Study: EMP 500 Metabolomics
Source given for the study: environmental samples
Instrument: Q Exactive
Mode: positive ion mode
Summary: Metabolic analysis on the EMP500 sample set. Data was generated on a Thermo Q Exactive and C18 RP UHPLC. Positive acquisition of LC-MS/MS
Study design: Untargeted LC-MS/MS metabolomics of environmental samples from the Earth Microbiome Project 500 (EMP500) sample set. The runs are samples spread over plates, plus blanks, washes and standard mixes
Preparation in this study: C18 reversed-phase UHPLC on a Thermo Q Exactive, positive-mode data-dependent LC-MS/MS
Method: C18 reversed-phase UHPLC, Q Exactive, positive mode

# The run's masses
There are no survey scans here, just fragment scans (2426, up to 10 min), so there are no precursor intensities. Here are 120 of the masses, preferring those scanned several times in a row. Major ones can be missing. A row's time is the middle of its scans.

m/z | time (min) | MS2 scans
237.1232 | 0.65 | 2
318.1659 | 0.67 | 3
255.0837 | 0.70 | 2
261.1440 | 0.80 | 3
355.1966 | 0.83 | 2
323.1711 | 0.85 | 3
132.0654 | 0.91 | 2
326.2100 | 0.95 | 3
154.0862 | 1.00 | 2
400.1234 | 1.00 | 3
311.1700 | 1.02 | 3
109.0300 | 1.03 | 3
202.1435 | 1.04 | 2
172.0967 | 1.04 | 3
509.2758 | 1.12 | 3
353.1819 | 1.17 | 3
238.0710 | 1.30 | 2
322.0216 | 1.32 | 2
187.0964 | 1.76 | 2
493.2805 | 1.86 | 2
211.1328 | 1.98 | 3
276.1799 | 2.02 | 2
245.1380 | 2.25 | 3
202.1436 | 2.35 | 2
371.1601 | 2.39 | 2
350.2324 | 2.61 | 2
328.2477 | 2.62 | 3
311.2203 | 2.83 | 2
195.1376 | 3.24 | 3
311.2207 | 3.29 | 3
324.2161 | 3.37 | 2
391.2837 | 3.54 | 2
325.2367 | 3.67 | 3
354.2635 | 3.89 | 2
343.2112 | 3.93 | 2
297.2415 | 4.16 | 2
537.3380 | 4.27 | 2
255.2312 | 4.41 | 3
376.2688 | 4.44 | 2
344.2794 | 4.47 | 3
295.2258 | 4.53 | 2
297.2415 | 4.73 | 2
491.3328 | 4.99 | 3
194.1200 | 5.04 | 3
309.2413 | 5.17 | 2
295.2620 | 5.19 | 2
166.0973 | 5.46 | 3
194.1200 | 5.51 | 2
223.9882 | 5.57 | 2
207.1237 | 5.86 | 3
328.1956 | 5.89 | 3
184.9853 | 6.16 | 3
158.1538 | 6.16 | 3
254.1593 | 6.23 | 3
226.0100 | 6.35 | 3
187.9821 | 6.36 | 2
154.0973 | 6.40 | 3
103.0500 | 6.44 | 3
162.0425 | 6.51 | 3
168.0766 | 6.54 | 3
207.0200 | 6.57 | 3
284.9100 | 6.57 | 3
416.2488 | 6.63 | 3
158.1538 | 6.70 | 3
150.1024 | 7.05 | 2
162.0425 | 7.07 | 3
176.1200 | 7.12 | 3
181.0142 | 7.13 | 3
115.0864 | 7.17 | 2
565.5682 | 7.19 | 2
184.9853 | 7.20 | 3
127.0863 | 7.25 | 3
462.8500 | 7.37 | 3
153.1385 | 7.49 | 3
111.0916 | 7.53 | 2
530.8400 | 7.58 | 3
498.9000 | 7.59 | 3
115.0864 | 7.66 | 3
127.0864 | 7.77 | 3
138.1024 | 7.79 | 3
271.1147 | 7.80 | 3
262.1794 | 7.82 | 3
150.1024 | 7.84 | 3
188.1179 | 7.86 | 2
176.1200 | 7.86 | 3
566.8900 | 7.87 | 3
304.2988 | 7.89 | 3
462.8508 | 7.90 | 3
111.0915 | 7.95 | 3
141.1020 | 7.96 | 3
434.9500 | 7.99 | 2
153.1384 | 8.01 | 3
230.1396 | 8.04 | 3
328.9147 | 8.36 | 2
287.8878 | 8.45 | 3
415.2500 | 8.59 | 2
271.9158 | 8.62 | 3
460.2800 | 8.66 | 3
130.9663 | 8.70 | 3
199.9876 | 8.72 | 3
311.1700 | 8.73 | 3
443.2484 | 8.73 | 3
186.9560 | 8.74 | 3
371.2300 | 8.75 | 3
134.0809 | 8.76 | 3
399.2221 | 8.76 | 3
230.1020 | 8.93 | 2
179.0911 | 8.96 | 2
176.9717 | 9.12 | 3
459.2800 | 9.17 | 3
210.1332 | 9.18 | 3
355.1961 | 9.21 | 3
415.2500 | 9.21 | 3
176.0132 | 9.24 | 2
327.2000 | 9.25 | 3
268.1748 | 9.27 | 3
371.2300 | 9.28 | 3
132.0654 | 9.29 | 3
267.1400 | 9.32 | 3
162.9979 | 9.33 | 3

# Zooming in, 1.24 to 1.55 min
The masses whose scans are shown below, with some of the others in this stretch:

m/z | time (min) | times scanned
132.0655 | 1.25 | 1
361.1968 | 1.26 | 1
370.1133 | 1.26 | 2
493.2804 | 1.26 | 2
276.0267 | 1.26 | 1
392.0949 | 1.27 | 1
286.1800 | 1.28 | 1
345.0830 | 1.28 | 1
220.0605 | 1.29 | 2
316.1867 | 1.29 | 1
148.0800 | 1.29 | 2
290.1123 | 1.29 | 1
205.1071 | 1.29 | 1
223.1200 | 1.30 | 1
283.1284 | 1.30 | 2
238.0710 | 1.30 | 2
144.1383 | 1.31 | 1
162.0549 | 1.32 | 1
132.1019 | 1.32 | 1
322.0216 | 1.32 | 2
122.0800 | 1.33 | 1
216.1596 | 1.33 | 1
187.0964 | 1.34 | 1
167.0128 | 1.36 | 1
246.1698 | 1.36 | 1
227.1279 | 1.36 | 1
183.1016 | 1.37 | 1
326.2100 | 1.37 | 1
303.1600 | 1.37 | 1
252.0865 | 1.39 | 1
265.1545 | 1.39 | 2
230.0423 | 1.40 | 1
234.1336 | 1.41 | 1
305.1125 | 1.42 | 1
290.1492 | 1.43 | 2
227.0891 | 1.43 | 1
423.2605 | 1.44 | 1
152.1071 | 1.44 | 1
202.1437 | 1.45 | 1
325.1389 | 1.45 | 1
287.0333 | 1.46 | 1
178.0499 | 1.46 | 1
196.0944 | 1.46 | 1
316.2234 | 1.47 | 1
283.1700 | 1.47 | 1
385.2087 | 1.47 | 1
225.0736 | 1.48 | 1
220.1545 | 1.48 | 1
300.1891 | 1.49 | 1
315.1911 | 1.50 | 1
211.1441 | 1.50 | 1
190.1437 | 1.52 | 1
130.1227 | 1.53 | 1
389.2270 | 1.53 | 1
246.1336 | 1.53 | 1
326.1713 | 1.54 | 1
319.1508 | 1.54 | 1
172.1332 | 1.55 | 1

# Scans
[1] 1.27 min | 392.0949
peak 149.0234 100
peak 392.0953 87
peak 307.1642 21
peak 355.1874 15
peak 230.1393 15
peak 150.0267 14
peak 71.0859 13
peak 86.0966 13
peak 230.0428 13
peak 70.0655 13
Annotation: Ion C16H19NNaO9+, likely [M+Na]+ of C16H19NO9; structure open. This ion alone may not settle the call. (p = 0.90).
Assigned peaks: m/z 392.0953 C16H19NNaO9+ (precursor) | m/z 230.0428 C10H9NNaO4+ | m/z 149.0234 C8H5O3+ | m/z 86.0966 C5H12N+ | m/z 71.0859 C5H11+ | m/z 70.0655 C4H8N+

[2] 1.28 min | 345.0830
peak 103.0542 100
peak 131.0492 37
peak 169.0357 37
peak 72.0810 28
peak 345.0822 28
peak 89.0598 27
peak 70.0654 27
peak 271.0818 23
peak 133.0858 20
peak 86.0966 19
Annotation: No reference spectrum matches. Formula: undetermined. Mass differences fit C2H2O3 to 271.0818. Fragments with one fitting formula: 103.0542 C8H7+, 89.0598 C4H9O2+, 86.0966 C5H12N+, 72.0810 C4H10N+, 70.0654 C4H8N+. Often a marker: 89.0598 (polyethylene glycol unit), 86.0966 (leucine or isoleucine immonium), 70.0654 (proline immonium); isomers are possible.

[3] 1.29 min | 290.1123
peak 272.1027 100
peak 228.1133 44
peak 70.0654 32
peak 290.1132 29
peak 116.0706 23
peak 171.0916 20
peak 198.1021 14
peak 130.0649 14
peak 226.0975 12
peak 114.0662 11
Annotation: Ion C14H16N3O4+, likely [M+H]+ of C14H15N3O4; structure open. (p = 0.89).
Assigned peaks: m/z 290.1132 C14H16N3O4+ (precursor) | m/z 272.1027 C14H14N3O3+ | m/z 228.1133 C13H14N3O+ | m/z 226.0975 C13H12N3O+ | m/z 198.1021 C12H12N3+ | m/z 171.0916 C11H11N2+ | m/z 130.0649 C9H8N+ | m/z 116.0706 C5H10NO2+ | m/z 114.0662 C4H8N3O+ | m/z 70.0654 C4H8N+

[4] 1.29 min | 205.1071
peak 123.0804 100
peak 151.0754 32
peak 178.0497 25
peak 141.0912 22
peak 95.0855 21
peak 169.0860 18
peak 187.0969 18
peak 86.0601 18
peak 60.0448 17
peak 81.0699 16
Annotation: Ion C9H17O5+, likely [M+H]+ of C9H16O5; structure open. (p = 0.93).
Assigned peaks: m/z 187.0969 C9H15O4+ | m/z 169.0860 C9H13O3+ | m/z 151.0754 C9H11O2+ | m/z 141.0912 C8H13O2+ | m/z 123.0804 C8H11O+ | m/z 95.0855 C7H11+ | m/z 81.0699 C6H9+
Chance of each structure for C9H16O5 [M+H]+: 4-hydroxynonanedioic acid, O=C(O)CCCCC(O)CCC(=O)O (0.15) | 3-hydroxynonanedioic acid, O=C(O)CCCCCC(O)CC(=O)O (in silico) (0.08) | 2-hydroxynonanedioic acid, O=C(O)CCCCCCC(O)C(=O)O (0.07) | not listed (0.70)

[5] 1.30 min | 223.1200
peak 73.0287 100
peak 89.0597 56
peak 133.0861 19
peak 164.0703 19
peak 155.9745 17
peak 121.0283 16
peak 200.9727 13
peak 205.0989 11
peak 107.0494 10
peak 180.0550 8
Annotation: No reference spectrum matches. Formula: undetermined. Fragments with one fitting formula: 89.0597 C4H9O2+, 73.0287 C3H5O2+. Often a marker: 89.0597 (polyethylene glycol unit); isomers are possible.

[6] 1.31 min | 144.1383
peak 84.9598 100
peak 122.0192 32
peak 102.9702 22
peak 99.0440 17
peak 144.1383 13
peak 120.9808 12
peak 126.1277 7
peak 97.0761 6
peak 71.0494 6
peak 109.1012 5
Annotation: Tentative composition C8H18NO+. Some main peaks are unassigned, so the spectrum may be mixed.

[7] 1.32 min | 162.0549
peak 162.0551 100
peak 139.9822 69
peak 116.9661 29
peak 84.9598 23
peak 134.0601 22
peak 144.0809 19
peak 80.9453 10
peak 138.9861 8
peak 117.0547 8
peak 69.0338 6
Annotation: Composition C9H8NO2+; not identified further. Possibly formed in the source. Some main peaks are unassigned, so the spectrum may be mixed.

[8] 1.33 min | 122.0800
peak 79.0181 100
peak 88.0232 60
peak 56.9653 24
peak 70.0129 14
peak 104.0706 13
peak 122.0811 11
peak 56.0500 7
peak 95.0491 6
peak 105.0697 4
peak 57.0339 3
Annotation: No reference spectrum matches. Formula: undetermined. Mass differences fit H2O to 104.0706. Fragments with one fitting formula: 104.0706 C4H10NO2+, 56.0500 C3H6N+.

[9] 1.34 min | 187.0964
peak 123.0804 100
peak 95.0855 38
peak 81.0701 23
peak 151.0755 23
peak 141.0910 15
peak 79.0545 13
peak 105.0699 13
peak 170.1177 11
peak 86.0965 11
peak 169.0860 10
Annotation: Comes out with scan 4, and the two masses fit one molecule, C9H16O5, as [M+H]+ there and [M+H-H2O]+ here. Going by this scan only: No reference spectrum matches. Formula: undetermined. Mass differences fit H2O to 169.0860, 2 H2O to 151.0755, CH2O2 to 141.0910, CH2O2 + H2O to 123.0804. Fragments with one fitting formula: 95.0855 C7H11+, 81.0701 C6H9+, 79.0545 C6H7+.

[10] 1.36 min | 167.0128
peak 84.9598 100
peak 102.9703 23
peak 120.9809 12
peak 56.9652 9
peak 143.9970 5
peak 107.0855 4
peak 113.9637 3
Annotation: Reads as inorganic or metal-containing ion. (p = 0.80)

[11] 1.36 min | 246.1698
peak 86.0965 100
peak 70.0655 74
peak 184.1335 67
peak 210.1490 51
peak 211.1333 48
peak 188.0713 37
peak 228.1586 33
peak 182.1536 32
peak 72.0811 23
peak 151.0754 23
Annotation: Composition C12H24NO4+; not identified further. (p = 0.98).
Assigned peaks: m/z 228.1586 C12H22NO3+ | m/z 211.1333 C12H19O3+ | m/z 210.1490 C12H20NO2+ | m/z 184.1335 C10H18NO2+ | m/z 182.1536 C11H20NO+ | m/z 151.0754 C9H11O2+ | m/z 86.0965 C5H12N+ | m/z 72.0811 C4H10N+ | m/z 70.0655 C4H8N+

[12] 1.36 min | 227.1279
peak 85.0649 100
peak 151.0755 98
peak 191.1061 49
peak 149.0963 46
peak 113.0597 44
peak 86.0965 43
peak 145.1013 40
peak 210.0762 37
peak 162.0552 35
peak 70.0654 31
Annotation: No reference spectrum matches. Formula: undetermined. Mass differences fit 2 H2O to 191.1061. Fragments with one fitting formula: 149.0963 C10H13O+, 86.0965 C5H12N+, 85.0649 C5H9O+, 70.0654 C4H8N+. Often a marker: 86.0965 (leucine or isoleucine immonium), 70.0654 (proline immonium); isomers are possible.

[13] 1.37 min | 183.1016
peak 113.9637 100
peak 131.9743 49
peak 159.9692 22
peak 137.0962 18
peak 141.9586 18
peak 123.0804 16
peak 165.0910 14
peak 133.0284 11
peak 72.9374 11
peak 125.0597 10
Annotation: Ion C10H15O3+, likely [M+H]+ of C10H14O3; structure open. Some main peaks are unassigned, so the spectrum may be mixed.

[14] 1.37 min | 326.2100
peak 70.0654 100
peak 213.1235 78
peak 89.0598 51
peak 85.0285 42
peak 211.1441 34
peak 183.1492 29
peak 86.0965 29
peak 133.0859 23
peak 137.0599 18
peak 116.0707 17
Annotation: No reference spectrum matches. Formula candidates: C13H32N3O4S+, score 0.12. Fragments with one fitting formula: 116.0707 C5H10NO2+, 89.0598 C4H9O2+, 86.0965 C5H12N+, 85.0285 C4H5O2+, 70.0654 C4H8N+. Often a marker: 89.0598 (polyethylene glycol unit), 86.0965 (leucine or isoleucine immonium), 70.0654 (proline immonium); isomers are possible.

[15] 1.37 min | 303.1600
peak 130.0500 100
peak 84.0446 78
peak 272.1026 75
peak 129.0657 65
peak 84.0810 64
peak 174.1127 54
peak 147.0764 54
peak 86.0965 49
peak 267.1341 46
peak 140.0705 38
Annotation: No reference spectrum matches. Formula: undetermined. Fragments with one fitting formula: 129.0657 C5H9N2O2+, 86.0965 C5H12N+, 84.0810 C5H10N+, 84.0446 C4H6NO+. Often a marker: 86.0965 (leucine or isoleucine immonium), 84.0810 (lysine or pipecolate immonium), 84.0446 (glutamate or glutamine fragment); isomers are possible.

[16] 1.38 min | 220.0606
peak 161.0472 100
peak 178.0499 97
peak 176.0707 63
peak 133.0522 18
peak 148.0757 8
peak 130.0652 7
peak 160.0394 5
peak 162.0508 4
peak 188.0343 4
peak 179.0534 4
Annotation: Composition C11H10NO4+; not identified further. (p = 0.99).
Assigned peaks: m/z 188.0343 C10H6NO3+ | m/z 178.0499 C9H8NO3+ | m/z 176.0707 C10H10NO2+ | m/z 161.0472 C9H7NO2+• | m/z 160.0394 C9H6NO2+ | m/z 148.0757 C9H10NO+ | m/z 133.0522 C8H7NO+• | m/z 130.0652 C9H8N+

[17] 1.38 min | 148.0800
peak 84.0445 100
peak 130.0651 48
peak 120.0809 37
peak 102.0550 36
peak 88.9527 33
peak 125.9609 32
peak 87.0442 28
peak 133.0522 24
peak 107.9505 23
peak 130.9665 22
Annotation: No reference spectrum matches. Formula: undetermined.

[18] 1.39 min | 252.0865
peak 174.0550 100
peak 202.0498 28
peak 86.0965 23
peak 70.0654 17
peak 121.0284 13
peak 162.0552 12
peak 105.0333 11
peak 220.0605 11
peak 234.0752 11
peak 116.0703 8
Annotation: Ion C12H14NO5+, likely [M+H]+ of C12H13NO5; structure open. (p = 0.91).
Assigned peaks: m/z 234.0752 C12H12NO4+ | m/z 220.0605 C11H10NO4+ | m/z 202.0498 C11H8NO3+ | m/z 174.0550 C10H8NO2+ | m/z 162.0552 C9H8NO2+ | m/z 121.0284 C7H5O2+ | m/z 116.0703 C5H10NO2+ | m/z 105.0333 C7H5O+ | m/z 70.0654 C4H8N+

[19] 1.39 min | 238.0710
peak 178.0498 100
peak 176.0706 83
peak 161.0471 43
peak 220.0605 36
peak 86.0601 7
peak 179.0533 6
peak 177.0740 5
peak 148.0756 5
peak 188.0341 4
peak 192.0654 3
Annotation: Ion C11H12NO5+, likely [M+H]+ of C11H11NO5; structure open. (p = 0.92).
Assigned peaks: m/z 220.0605 C11H10NO4+ | m/z 178.0498 C9H8NO3+ | m/z 176.0706 C10H10NO2+ | m/z 161.0471 C9H7NO2+• | m/z 148.0756 C9H10NO+ | m/z 86.0601 C4H8NO+

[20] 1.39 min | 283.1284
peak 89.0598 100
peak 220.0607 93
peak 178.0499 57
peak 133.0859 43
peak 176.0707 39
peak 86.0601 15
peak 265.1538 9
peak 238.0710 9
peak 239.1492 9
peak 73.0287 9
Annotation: Composition C13H19N2O5+; not identified further. (p = 0.92).
Assigned peaks: m/z 238.0710 C11H12NO5+ | m/z 220.0607 C11H10NO4+ | m/z 178.0499 C9H8NO3+ | m/z 176.0707 C10H10NO2+ | m/z 133.0859 C6H13O3+ | m/z 89.0598 C4H9O2+ | m/z 86.0601 C4H8NO+ | m/z 73.0287 C3H5O2+

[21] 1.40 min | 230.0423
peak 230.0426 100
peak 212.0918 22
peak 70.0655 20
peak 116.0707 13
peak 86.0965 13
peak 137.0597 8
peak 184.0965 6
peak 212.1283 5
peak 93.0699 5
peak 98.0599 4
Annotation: Tentative composition C10H9NNaO4+. This ion alone may not settle the call.

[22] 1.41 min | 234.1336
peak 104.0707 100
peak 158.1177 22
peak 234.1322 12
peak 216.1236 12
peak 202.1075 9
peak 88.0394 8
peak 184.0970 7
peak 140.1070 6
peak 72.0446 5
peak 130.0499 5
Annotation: [M+H]+ of C10H19NO5; best candidate, uncertain: Methyl pantothenate, COC(=O)CCNC(=O)C(O)C(C)(C)CO. (p = 0.63). Class: Carboxylic acids and derivatives.
Assigned peaks: m/z 234.1322 C10H20NO5+ (precursor) | m/z 216.1236 C10H18NO4+ | m/z 202.1075 C9H16NO4+ | m/z 184.0970 C9H14NO3+ | m/z 158.1177 C8H16NO2+ | m/z 140.1070 C8H14NO+ | m/z 130.0499 C5H8NO3+ | m/z 104.0707 C4H10NO2+ | m/z 88.0394 C3H6NO2+ | m/z 72.0446 C3H6NO+
Chance of each structure for C10H19NO5 [M+H]+: Methyl pantothenate, COC(=O)CCNC(=O)C(O)C(C)(C)CO (0.63) | not listed (0.37)

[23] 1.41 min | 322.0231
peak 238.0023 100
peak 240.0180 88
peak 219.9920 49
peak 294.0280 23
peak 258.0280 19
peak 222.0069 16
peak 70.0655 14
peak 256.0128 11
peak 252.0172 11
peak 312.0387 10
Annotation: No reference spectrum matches. Formula candidates: C10H14NO7P2+, score 0.15. Mass differences fit CO to 294.0280. Fragments with one fitting formula: 70.0655 C4H8N+.

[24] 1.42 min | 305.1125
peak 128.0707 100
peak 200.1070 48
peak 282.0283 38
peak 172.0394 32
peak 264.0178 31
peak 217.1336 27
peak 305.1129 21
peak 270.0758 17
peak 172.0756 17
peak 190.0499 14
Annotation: Tentative composition C15H17N2O5+. (p = 0.55).
Assigned peaks: m/z 305.1129 C15H17N2O5+ (precursor) | m/z 270.0758 C15H12NO4+ | m/z 217.1336 C13H17N2O+ | m/z 200.1070 C13H14NO+ | m/z 190.0499 C10H8NO3+ | m/z 172.0756 C11H10NO+ | m/z 172.0394 C10H6NO2+ | m/z 128.0707 C6H10NO2+

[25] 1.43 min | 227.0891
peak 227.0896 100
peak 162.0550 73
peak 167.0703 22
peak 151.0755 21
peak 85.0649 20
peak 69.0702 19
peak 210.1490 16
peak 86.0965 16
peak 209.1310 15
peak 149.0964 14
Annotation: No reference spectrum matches. Formula: undetermined. Fragments with one fitting formula: 85.0649 C5H9O+, 69.0702 C5H9+.

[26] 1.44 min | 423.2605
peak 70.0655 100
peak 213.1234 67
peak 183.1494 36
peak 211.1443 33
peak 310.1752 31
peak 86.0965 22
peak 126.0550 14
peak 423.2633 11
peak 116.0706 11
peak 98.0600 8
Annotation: Ion C21H35N4O5+, likely [M+H]+ of C21H34N4O5; structure open. (p = 0.99). Class: Polypeptides.
Assigned peaks: m/z 423.2633 C21H35N4O5+ (precursor) | m/z 310.1752 C15H24N3O4+ | m/z 213.1234 C10H17N2O3+ | m/z 211.1443 C11H19N2O2+ | m/z 183.1494 C10H19N2O+ | m/z 126.0550 C6H8NO2+ | m/z 116.0706 C5H10NO2+ | m/z 98.0600 C5H8NO+ | m/z 86.0965 C5H12N+ | m/z 70.0655 C4H8N+
Chance of each structure for C21H34N4O5 [M+H]+: CC(C)CC(N)C(=O)N1CCCC1C(=O)N1CCCC1C(=O)N1CCCC1C(=O)O (in silico) (0.12) | CCC(C)C(N)C(=O)N1CCCC1C(=O)N1CCCC1C(=O)N1CCCC1C(=O)O (in silico) (0.09) | not listed (0.79)

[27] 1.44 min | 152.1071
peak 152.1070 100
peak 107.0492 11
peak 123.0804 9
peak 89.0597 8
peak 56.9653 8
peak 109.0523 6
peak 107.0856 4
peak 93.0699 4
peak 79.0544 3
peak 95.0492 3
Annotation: Ion C9H14NO+, likely [M+H]+ of C9H13NO; structure open. (p = 0.77).
Assigned peaks: m/z 152.1070 C9H14NO+ (precursor) | m/z 123.0804 C8H11O+ | m/z 109.0523 C6H7NO+• | m/z 107.0856 C8H11+ | m/z 107.0492 C7H7O+ | m/z 95.0492 C6H7O+ | m/z 93.0699 C7H9+ | m/z 79.0544 C6H7+

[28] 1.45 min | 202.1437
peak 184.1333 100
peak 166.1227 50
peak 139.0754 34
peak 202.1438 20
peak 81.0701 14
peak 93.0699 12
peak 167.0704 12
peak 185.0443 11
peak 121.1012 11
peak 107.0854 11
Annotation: Composition C10H20NO3+; not identified further. (p = 1.00).
Assigned peaks: m/z 202.1438 C10H20NO3+ (precursor) | m/z 184.1333 C10H18NO2+ | m/z 166.1227 C10H16NO+ | m/z 139.0754 C8H11O2+ | m/z 121.1012 C9H13+ | m/z 107.0854 C8H11+ | m/z 93.0699 C7H9+ | m/z 81.0701 C6H9+

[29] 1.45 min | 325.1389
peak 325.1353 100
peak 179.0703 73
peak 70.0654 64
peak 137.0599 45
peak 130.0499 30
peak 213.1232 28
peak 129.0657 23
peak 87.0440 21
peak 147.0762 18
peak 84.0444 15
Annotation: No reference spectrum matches. Formula candidates: C15H21N2O6+, score 0.85. Top candidate: [M+H]+ of C15H20N2O6. If C15H21N2O6+: assigned ions: 213.1232 C10H17N2O3+, 179.0703 C10H11O3+, 147.0762 C5H11N2O3+, 137.0599 C8H9O2+, 130.0499 C5H8NO3+, 129.0657 C5H9N2O2+, 87.0440 C4H7O2+, 84.0444 C4H6NO+, 70.0654 C4H8N+.

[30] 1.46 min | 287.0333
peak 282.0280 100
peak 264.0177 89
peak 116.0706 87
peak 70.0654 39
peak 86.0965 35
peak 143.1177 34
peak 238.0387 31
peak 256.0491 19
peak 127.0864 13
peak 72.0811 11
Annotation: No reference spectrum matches. Formula: undetermined. Fragments with one fitting formula: 86.0965 C5H12N+, 72.0811 C4H10N+, 70.0654 C4H8N+. Often a marker: 86.0965 (leucine or isoleucine immonium), 70.0654 (proline immonium); isomers are possible.

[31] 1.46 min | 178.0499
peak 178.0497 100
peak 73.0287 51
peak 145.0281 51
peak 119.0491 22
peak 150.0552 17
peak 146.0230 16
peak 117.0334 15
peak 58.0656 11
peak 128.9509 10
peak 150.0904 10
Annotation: Composition C9H8NO3+; not identified further. (p = 0.99).
Assigned peaks: m/z 178.0497 C9H8NO3+ (precursor) | m/z 150.0552 C8H8NO2+ | m/z 119.0491 C8H7O+ | m/z 117.0334 C8H5O+ | m/z 73.0287 C3H5O2+

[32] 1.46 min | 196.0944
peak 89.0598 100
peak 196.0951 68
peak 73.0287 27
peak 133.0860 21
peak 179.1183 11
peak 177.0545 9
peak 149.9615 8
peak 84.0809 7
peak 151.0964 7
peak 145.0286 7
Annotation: Ion C8H15NNaO3+, likely [M+Na]+ of C8H15NO3; structure open. (p = 0.74).
Assigned peaks: m/z 196.0951 C8H15NNaO3+ (precursor) | m/z 133.0860 C6H13O3+ | m/z 89.0598 C4H9O2+ | m/z 84.0809 C5H10N+ | m/z 73.0287 C3H5O2+
Chance of each structure for C8H15NO3 [M+Na]+: 6-Acetamidohexanoic acid, CC(=O)NCCCCCC(=O)O (0.27) | swainsonine, OC1CN2CCCC(O)C2C1O (0.05) | not listed (0.68)

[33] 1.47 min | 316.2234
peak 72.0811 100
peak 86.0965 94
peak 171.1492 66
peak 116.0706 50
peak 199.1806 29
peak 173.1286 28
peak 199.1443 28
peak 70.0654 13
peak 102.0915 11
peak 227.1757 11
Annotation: Ion C15H30N3O4+, likely [M+H]+ of C15H29N3O4; structure open. (p = 0.96).
Assigned peaks: m/z 227.1757 C12H23N2O2+ | m/z 199.1806 C11H23N2O+ | m/z 199.1443 C10H19N2O2+ | m/z 173.1286 C8H17N2O2+ | m/z 171.1492 C9H19N2O+ | m/z 116.0706 C5H10NO2+ | m/z 102.0915 C5H12NO+ | m/z 86.0965 C5H12N+ | m/z 72.0811 C4H10N+ | m/z 70.0654 C4H8N+

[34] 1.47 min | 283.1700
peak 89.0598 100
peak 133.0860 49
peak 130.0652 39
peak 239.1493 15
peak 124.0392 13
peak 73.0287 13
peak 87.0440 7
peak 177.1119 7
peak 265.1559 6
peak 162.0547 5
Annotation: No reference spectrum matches. Formula: undetermined. Fragments with one fitting formula: 89.0598 C4H9O2+, 87.0440 C4H7O2+, 73.0287 C3H5O2+. Often a marker: 89.0598 (polyethylene glycol unit); isomers are possible.

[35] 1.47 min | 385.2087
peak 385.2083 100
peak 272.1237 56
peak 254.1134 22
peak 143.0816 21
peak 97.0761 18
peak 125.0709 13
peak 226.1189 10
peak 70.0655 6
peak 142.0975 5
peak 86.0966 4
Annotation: Tentative composition C17H29N4O6+. This ion alone may not settle the call. (p = 0.67).
Assigned peaks: m/z 385.2083 C17H29N4O6+ (precursor) | m/z 272.1237 C11H18N3O5+ | m/z 254.1134 C11H16N3O4+ | m/z 226.1189 C10H16N3O3+ | m/z 143.0816 C6H11N2O2+ | m/z 142.0975 C6H12N3O+ | m/z 125.0709 C6H9N2O+ | m/z 97.0761 C5H9N2+ | m/z 86.0966 C5H12N+ | m/z 70.0655 C4H8N+

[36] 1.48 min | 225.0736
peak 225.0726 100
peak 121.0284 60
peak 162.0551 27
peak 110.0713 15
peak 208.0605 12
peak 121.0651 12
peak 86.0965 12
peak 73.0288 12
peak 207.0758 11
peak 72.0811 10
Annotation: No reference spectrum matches. Formula: undetermined. Fragments with one fitting formula: 73.0288 C3H5O2+, 72.0811 C4H10N+.

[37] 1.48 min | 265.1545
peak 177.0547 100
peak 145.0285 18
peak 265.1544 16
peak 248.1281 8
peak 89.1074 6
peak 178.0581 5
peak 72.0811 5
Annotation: Feruloylputrescine, C14H20N2O3, [M+H]+, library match (level 2). SMILES COc1cc(C=CC(=O)NCCCCN)ccc1O. Class: Phenylpropanoids and polyketides > Cinnamic acids and derivatives.
Assigned peaks: m/z 265.1544 C14H21N2O3+ (precursor) | m/z 248.1281 C14H18NO3+ | m/z 177.0547 C10H9O3+ feruloyl acylium | m/z 145.0285 C9H5O2+ | m/z 89.1074 C4H13N2+ from *NCCCCN | m/z 72.0811 C4H10N+ from *CCCCN

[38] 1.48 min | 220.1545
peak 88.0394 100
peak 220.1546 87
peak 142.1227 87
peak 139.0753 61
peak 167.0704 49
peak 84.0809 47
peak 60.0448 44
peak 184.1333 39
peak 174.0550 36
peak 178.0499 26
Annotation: Ion C10H22NO4+, likely [M+H]+ of C10H21NO4; structure open. (p = 0.91).
Assigned peaks: m/z 220.1546 C10H22NO4+ (precursor) | m/z 184.1333 C10H18NO2+ | m/z 142.1227 C8H16NO+ | m/z 139.0753 C8H11O2+ | m/z 88.0394 C3H6NO2+ | m/z 84.0809 C5H10N+ | m/z 60.0448 C2H6NO+
Chance of each structure for C10H21NO4 [M+H]+: CCCCCC(O)C(O)C(N)CC(=O)O (in silico) (0.16) | not listed (0.84)

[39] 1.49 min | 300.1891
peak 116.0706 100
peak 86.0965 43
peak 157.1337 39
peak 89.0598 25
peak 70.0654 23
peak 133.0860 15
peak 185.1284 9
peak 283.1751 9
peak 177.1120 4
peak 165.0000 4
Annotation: Ion C14H26N3O4+, likely [M+H]+ of C14H25N3O4; structure open. (p = 0.97). Class: Carboxylic acids and derivatives.
Assigned peaks: m/z 185.1284 C9H17N2O2+ | m/z 157.1337 C8H17N2O+ | m/z 116.0706 C5H10NO2+ | m/z 86.0965 C5H12N+ | m/z 70.0654 C4H8N+
Chance of each structure for C14H25N3O4 [M+H]+: Ala-Ile-Pro, CCC(C)C(NC(=O)C(C)N)C(=O)N1CCCC1C(=O)O (0.50) | Ala-Leu-Pro, CC(C)CC(NC(=O)C(C)N)C(=O)N1CCCC1C(=O)O (0.04) | Leu-Ala-Pro, CC(C)CC(N)C(=O)NC(C)C(=O)N1CCCC1C(=O)O (0.03) | not listed (0.43)

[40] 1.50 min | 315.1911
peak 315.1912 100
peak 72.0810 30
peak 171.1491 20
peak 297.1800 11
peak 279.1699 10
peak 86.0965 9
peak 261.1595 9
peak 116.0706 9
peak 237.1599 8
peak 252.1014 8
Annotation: Tentative composition C15H27N2O5+. (p = 0.57).
Assigned peaks: m/z 315.1912 C15H27N2O5+ (precursor) | m/z 297.1800 C15H25N2O4+ | m/z 279.1699 C15H23N2O3+ | m/z 261.1595 C15H21N2O2+ | m/z 237.1599 C13H21N2O2+ | m/z 171.1491 C9H19N2O+ | m/z 116.0706 C5H10NO2+ | m/z 86.0965 C5H12N+ | m/z 72.0810 C4H10N+
Chance of each structure for C15H26N2O5 [M+H]+: CC(C)C(NC(=O)OC(C)(C)C)C(=O)N1CCCC1C(=O)O (0.21) | not listed (0.79)

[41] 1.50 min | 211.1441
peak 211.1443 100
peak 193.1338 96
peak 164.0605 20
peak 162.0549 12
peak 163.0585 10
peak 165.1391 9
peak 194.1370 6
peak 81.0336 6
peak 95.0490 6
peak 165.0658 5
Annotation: Composition C11H19N2O2+; not identified further. (p = 0.94).
Assigned peaks: m/z 211.1443 C11H19N2O2+ (precursor) | m/z 193.1338 C11H17N2O+ | m/z 165.1391 C10H17N2+ | m/z 95.0490 C6H7O+ | m/z 81.0336 C5H5O+

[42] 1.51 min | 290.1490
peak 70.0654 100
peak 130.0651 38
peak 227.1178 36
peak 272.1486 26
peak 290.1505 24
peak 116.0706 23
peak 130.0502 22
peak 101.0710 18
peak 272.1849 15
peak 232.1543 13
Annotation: Ion C15H20N3O3+, likely [M+H]+ of C15H19N3O3; structure open. (p = 0.76). Class: Carboxylic acids and derivatives.
Assigned peaks: m/z 290.1505 C15H20N3O3+ (precursor) | m/z 227.1178 C14H15N2O+ | m/z 130.0651 C9H8N+ | m/z 130.0502 C5H8NO3+ | m/z 116.0706 C5H10NO2+ | m/z 101.0710 C4H9N2O+ | m/z 70.0654 C4H8N+

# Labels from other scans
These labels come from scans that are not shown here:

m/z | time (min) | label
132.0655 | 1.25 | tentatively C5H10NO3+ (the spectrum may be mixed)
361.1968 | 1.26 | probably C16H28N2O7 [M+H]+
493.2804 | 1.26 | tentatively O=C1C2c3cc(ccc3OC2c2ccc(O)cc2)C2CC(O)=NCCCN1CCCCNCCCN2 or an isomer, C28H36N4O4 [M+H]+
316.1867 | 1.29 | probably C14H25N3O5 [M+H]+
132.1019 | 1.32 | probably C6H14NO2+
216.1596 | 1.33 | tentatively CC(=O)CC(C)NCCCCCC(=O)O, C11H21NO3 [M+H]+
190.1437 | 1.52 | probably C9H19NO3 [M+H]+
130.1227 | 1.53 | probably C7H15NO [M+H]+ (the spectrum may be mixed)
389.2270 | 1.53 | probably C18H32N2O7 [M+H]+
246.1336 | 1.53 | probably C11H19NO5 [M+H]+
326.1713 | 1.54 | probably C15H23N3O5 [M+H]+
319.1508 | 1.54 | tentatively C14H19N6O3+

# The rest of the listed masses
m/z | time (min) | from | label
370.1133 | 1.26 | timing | probably [M+H]+ of the molecule that gives 392.0949 (C16H19NO9)
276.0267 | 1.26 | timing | probably [M+K]+ of the molecule that gives 238.0710 (C11H11NO5)
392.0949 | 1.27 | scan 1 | probably C16H19NO9 [M+Na]+
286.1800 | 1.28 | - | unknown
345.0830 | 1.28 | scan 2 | unknown
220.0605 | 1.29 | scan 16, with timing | probably [M+H-H2O]+ of the molecule that gives 238.0710 (C11H11NO5)
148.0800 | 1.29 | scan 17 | unknown
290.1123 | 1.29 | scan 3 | probably C14H15N3O4 [M+H]+
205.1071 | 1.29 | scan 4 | probably C9H16O5 [M+H]+
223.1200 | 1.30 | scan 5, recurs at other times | unknown (perhaps background, or a peak's tail)
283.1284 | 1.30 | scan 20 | C13H19N2O5+
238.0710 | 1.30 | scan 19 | probably C11H11NO5 [M+H]+
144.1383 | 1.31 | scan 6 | tentatively C8H18NO+ (the spectrum may be mixed)
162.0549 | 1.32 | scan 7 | probably C9H8NO2+ (the spectrum may be mixed)
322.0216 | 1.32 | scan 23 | unknown
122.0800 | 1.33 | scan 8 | unknown
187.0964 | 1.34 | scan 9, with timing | probably [M+H-H2O]+ of the molecule that gives 205.1071 (C9H16O5)
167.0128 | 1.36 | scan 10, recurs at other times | probably an inorganic or metal-containing ion (perhaps background, or a peak's tail)
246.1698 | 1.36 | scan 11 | C12H24NO4+
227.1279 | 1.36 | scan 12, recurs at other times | unknown (perhaps background, or a peak's tail)
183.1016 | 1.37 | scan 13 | probably C10H14O3 [M+H]+ (the spectrum may be mixed)
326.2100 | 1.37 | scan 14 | unknown
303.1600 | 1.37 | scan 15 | unknown
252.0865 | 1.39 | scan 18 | probably C12H13NO5 [M+H]+
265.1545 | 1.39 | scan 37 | putatively Feruloylputrescine, C14H20N2O3 [M+H]+
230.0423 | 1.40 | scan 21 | tentatively C10H9NNaO4+
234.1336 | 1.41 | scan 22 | tentatively Methyl pantothenate, C10H19NO5 [M+H]+
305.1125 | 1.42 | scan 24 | tentatively C15H17N2O5+
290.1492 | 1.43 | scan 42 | probably C15H19N3O3 [M+H]+
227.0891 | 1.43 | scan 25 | unknown
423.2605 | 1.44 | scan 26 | probably C21H34N4O5 [M+H]+
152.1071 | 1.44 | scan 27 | probably C9H13NO [M+H]+
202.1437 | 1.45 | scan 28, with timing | probably [M+H-H2O]+ of the molecule that gives 220.1545 (C10H21NO4)
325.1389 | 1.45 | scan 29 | unknown
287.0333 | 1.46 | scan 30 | unknown
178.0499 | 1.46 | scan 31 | C9H8NO3+
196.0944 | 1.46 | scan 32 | probably C8H15NO3 [M+Na]+
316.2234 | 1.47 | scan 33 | probably C15H29N3O4 [M+H]+
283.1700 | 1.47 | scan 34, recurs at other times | unknown (perhaps background, or a peak's tail)
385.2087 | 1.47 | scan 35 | tentatively C17H29N4O6+
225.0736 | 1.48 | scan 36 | unknown
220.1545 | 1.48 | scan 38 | probably C10H21NO4 [M+H]+
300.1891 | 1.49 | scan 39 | probably C14H25N3O4 [M+H]+
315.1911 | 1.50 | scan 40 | tentatively C15H27N2O5+
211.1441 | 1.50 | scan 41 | C11H19N2O2+
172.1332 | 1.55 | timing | probably [M+H-H2O]+ of the molecule that gives 190.1437 (C9H19NO3)

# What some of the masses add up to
- At 1.27 min, 2 masses probably come from one molecule, C16H19NO9: 392.0949 [M+Na]+ and 370.1133 [M+H]+.
- At 1.29 min, 2 masses probably come from one molecule, C9H16O5: 205.1071 [M+H]+ and 187.0964 [M+H-H2O]+.
- At 1.30 min, 3 masses probably come from one molecule, C11H11NO5: 238.0710 [M+H]+, 276.0267 [M+K]+ and 220.0605 [M+H-H2O]+.
- At 1.48 min, 2 masses probably come from one molecule, C10H21NO4: 220.1545 [M+H]+ and 202.1437 [M+H-H2O]+.
- At 1.52 min, 2 masses probably come from one molecule, C9H19NO3: 190.1437 [M+H]+ and 172.1332 [M+H-H2O]+.